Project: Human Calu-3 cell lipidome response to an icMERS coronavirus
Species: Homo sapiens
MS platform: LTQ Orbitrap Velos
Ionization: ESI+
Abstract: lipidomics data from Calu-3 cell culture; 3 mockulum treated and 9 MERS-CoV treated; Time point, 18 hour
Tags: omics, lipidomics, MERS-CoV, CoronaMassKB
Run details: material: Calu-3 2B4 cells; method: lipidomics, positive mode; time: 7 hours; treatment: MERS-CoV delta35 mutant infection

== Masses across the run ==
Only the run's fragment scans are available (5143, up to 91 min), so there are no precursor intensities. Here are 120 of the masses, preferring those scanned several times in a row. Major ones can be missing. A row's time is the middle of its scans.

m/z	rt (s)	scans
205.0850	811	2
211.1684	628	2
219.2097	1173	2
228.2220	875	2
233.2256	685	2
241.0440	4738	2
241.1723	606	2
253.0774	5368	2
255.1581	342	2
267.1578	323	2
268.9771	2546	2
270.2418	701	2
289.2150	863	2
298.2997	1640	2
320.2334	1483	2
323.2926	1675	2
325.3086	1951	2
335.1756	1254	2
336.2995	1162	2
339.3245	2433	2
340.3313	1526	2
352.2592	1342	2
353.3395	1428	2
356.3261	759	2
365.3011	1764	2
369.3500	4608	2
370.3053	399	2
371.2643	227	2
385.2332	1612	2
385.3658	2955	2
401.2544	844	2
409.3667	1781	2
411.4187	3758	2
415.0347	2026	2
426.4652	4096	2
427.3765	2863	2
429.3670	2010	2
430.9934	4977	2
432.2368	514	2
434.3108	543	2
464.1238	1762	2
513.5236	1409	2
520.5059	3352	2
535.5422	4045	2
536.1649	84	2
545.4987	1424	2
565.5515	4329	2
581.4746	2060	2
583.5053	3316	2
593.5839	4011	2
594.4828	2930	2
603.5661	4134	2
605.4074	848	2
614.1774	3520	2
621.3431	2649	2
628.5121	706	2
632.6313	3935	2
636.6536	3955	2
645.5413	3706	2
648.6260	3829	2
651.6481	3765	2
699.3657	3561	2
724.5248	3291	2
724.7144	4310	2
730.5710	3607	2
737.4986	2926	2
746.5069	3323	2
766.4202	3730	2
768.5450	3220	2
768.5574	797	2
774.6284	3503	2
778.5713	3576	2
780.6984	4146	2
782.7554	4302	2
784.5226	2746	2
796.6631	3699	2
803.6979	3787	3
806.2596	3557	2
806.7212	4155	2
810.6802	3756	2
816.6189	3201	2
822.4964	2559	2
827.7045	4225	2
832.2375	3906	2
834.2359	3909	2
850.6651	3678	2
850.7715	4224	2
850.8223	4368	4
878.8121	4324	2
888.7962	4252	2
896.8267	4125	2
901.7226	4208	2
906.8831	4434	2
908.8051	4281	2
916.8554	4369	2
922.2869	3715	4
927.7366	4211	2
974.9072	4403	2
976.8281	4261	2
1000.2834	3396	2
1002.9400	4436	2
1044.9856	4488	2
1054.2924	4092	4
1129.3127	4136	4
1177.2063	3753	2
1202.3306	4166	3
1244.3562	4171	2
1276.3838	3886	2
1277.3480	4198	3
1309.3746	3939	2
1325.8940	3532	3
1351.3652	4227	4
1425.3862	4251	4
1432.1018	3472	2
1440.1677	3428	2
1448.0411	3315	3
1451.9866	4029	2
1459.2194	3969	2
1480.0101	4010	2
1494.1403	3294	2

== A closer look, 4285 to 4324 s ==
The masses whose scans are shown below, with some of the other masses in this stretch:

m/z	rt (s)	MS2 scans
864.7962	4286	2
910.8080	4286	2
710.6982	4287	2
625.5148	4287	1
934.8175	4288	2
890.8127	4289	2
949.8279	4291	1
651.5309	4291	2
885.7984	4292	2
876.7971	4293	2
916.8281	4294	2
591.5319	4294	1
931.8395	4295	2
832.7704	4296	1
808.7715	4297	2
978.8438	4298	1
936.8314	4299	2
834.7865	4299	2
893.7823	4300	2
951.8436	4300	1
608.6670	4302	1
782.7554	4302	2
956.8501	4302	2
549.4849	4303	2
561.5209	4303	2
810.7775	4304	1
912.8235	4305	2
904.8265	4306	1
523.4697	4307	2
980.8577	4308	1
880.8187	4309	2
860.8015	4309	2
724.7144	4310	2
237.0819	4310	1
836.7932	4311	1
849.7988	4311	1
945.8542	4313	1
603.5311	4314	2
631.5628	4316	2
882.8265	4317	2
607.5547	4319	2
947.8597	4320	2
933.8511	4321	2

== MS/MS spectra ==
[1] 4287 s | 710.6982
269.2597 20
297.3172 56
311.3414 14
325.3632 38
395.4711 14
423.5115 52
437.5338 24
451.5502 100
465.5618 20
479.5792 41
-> Tentative composition C45H92NO4+. A better scan would help confirm this.

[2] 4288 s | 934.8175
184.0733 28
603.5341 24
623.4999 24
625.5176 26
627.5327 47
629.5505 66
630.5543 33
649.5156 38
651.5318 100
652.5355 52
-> Tentative composition C61H108NO5+.
Annotated peaks:
603.5341 = C39H71O4+
625.5176 = C41H69O4+
627.5327 = C41H71O4+
629.5505 = C41H73O4+
651.5318 = C43H71O4+

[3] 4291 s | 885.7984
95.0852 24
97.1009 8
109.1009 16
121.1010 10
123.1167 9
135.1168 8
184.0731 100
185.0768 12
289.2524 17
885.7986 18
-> Low-mass fragments fit 135.1168 C10H15+, 123.1167 C9H15+, 121.1010 C9H13+, 109.1009 C8H13+, 97.1009 C7H13+, 95.0852 C7H11+. No confident formula. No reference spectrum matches.

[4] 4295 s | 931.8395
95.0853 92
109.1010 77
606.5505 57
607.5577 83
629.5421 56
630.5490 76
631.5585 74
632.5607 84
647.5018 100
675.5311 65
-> Tentative composition C58H111N2O6+. This ion alone may not settle the call.

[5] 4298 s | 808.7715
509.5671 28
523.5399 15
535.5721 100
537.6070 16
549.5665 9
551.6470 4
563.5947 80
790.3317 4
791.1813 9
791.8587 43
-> Tentative composition C51H102NO5+.

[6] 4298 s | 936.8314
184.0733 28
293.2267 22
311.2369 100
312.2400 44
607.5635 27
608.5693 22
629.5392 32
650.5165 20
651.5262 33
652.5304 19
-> Tentative composition C61H110NO5+. A better scan would help confirm this. Confidence 0.72.
Annotated peaks:
293.2267 = C22H29+
311.2369 = C22H31O+
607.5635 = C39H75O4+
629.5392 = C40H71NO4+•
652.5304 = C42H70NO4+

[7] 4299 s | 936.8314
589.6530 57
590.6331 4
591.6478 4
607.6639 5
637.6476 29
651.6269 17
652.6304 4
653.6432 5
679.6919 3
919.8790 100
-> Tentative composition C61H110NO5+. A better scan would help confirm this. Confidence 0.74.
Annotated peaks:
637.6476 = C42H85O3+
651.6269 = C42H83O4+
653.6432 = C42H85O4+

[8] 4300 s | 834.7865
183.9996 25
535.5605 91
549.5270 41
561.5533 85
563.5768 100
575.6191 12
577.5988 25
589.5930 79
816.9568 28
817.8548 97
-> Tentative composition C53H104NO5+.

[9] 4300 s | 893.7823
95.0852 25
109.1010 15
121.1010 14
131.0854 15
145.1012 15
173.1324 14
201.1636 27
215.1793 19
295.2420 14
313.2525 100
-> Low-mass fragments fit 173.1324 C13H17+, 145.1012 C11H13+, 131.0854 C10H11+, 121.1010 C9H13+, 109.1010 C8H13+, 95.0852 C7H11+. No confident formula. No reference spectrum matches.

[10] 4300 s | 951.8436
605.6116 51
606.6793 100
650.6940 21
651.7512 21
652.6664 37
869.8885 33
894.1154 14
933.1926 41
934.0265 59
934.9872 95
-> Tentative composition C61H111N2O5+. This ion alone may not settle the call.

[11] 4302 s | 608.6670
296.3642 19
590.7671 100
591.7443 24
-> Reads as inorganic or metal-containing ion. A better scan would help confirm this. Confidence 0.78.

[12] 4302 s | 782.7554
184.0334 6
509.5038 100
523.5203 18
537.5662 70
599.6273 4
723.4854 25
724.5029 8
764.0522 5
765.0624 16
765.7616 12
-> Tentative composition C49H100NO5+. A better scan would help confirm this.

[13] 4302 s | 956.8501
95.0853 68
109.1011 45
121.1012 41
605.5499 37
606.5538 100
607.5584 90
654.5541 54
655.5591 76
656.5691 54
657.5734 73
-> Tentative composition C61H112NO6+. What was isolated is the M+2 isotope of that ion. Confidence 0.78.

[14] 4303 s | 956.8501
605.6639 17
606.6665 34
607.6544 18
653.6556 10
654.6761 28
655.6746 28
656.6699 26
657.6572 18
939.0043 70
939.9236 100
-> Tentative composition C61H112NO6+. What was isolated is the M+2 isotope of that ion.

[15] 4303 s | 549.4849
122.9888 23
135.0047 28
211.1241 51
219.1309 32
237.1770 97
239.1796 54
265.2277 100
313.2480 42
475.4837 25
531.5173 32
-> Composition C35H65O4+; not identified further. A better scan would help confirm this. Some main peaks are unassigned, so the spectrum may be mixed.

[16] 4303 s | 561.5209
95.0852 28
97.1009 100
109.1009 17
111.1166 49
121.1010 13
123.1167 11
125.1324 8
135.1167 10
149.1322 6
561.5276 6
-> Candidate ion formulas, none certain: C37H69O3+ 0.87. If C37H69O3+: assigned ions: 149.1322 C11H17+, 135.1167 C10H15+, 125.1324 C9H17+, 123.1167 C9H15+, 121.1010 C9H13+, 111.1166 C8H15+, 109.1009 C8H13+, 97.1009 C7H13+, 95.0852 C7H11+. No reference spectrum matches.

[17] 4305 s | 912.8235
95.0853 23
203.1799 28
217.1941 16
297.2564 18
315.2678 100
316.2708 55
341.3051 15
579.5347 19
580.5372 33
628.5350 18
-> Low-mass fragments fit 95.0853 C7H11+. No confident formula. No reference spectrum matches.

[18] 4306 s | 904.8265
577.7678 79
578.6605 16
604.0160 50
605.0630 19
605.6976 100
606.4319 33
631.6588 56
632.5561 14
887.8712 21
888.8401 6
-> Tentative composition C57H110NO6+.

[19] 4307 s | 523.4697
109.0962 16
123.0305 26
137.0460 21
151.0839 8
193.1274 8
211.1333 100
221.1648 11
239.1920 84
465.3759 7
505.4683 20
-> Composition C33H63O4+; not identified further. A better scan would help confirm this.

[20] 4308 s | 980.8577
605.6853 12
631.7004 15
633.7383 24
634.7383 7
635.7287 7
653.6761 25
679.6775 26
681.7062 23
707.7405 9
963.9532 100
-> Tentative composition C63H114NO6+.

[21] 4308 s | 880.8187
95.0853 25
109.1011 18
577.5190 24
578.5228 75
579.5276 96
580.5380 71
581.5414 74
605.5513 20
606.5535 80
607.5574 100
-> Tentative composition C55H108NO6+. What was isolated is the M+2 isotope of that ion.

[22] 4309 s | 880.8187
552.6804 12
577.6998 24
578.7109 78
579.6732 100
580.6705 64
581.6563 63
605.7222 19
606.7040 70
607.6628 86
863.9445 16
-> Tentative composition C55H108NO6+. What was isolated is the M+2 isotope of that ion.

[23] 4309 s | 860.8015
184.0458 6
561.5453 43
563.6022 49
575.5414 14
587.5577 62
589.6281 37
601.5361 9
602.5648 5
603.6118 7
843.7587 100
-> Tentative composition C55H106NO5+. A better scan would help confirm this.

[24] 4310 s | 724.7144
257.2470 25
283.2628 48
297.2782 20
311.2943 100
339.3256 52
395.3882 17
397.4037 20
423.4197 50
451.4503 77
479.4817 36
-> [M+NH4]+ of C46H90O4; a weak lead is 2-hexadecanoyloxytetradecyl hexadecanoate, CCCCCCCCCCCCCCCC(=O)OCC(CCCCCCCCCCCC)OC(=O)CCCCCCCCCCCCCCC or something close to it. Confidence 0.51.
Annotated peaks:
257.2470 = C16H33O2+
283.2628 = C18H35O2+
297.2782 = C19H37O2+
311.2943 = C20H39O2+
339.3256 = C22H43O2+
395.3882 = C26H51O2+
397.4037 = C26H53O2+
423.4197 = C28H55O2+
451.4503 = C30H59O2+
479.4817 = C32H63O2+

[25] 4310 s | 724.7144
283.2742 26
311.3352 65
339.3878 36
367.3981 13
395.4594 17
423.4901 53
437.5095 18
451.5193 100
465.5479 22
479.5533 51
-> Tentative composition C46H94NO4+.

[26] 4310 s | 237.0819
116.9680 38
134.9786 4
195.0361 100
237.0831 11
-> Reads as inorganic or metal-containing ion. Confidence 0.93.

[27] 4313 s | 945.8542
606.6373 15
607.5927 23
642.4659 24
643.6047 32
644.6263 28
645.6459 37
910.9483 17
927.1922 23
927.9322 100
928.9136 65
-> Tentative composition C59H113N2O6+. This ion alone may not settle the call.

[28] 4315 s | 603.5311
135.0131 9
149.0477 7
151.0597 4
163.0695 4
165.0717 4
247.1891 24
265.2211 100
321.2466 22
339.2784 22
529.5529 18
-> Composition C39H71O4+; not identified further. A better scan would help confirm this. Some main peaks are unassigned, so the spectrum may be mixed.

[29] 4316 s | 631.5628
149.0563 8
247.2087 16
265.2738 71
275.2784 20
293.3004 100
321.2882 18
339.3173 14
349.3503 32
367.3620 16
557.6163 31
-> Composition C41H75O4+; not identified further. A better scan would help confirm this. Some main peaks are unassigned, so the spectrum may be mixed.

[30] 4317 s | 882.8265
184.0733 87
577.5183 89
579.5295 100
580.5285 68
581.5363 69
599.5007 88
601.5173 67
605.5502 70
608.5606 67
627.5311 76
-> No confident formula. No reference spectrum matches.

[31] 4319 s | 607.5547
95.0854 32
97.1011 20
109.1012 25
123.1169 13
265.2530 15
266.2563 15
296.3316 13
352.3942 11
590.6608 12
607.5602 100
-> Tentative composition C39H73O4+.

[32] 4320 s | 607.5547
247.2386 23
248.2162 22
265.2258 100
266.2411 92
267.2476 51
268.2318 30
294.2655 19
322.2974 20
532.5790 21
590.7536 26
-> Tentative composition C39H73O4+. What was isolated is the M+2 isotope of that ion.

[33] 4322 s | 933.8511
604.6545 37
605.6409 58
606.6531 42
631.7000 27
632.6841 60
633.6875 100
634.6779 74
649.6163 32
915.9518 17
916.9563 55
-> Tentative composition C58H113N2O6+. A better scan would help confirm this.

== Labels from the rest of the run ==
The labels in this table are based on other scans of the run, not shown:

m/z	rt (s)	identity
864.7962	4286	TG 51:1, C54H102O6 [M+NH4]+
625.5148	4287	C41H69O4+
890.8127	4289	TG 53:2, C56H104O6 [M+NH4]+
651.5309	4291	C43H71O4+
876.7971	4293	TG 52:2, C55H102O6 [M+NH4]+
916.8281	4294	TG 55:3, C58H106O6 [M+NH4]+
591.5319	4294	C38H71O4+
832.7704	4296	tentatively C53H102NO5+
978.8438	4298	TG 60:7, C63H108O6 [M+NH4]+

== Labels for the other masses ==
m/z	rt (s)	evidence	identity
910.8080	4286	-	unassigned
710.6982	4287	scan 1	tentatively C45H92NO4+
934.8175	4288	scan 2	tentatively C61H108NO5+
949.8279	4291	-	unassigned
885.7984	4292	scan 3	unassigned
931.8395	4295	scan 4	tentatively C58H111N2O6+
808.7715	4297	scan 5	tentatively C51H102NO5+
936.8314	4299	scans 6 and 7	tentatively C61H110NO5+
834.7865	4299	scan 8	tentatively C53H104NO5+
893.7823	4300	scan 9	unassigned
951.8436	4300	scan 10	tentatively C61H111N2O5+
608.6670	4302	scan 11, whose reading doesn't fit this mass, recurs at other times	unassigned (perhaps background, or a peak's tail)
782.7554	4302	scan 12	tentatively C49H100NO5+
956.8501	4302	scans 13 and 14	perhaps an isotope peak of C61H112NO6+
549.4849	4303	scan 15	probably C35H65O4+ (the spectrum may be mixed)
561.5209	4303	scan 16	unassigned
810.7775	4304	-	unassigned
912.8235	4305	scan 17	unassigned
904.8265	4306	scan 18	tentatively C57H110NO6+
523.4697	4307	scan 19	probably C33H63O4+
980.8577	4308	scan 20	tentatively C63H114NO6+
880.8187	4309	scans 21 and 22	perhaps an isotope peak of C55H108NO6+
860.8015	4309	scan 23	tentatively C55H106NO5+
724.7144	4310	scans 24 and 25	tentatively 2-hexadecanoyloxytetradecyl hexadecanoate or an isomer, C46H90O4 [M+NH4]+
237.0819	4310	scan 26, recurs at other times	probably an inorganic or metal-containing ion (perhaps background, or a peak's tail)
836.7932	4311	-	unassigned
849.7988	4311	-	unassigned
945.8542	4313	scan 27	tentatively C59H113N2O6+
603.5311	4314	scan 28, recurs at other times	probably C39H71O4+ (the spectrum may be mixed) (perhaps background, or a peak's tail)
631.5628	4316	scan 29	probably C41H75O4+ (the spectrum may be mixed)
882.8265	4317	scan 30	unassigned
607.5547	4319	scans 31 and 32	perhaps an isotope peak of C39H73O4+
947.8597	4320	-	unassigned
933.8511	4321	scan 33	tentatively C58H113N2O6+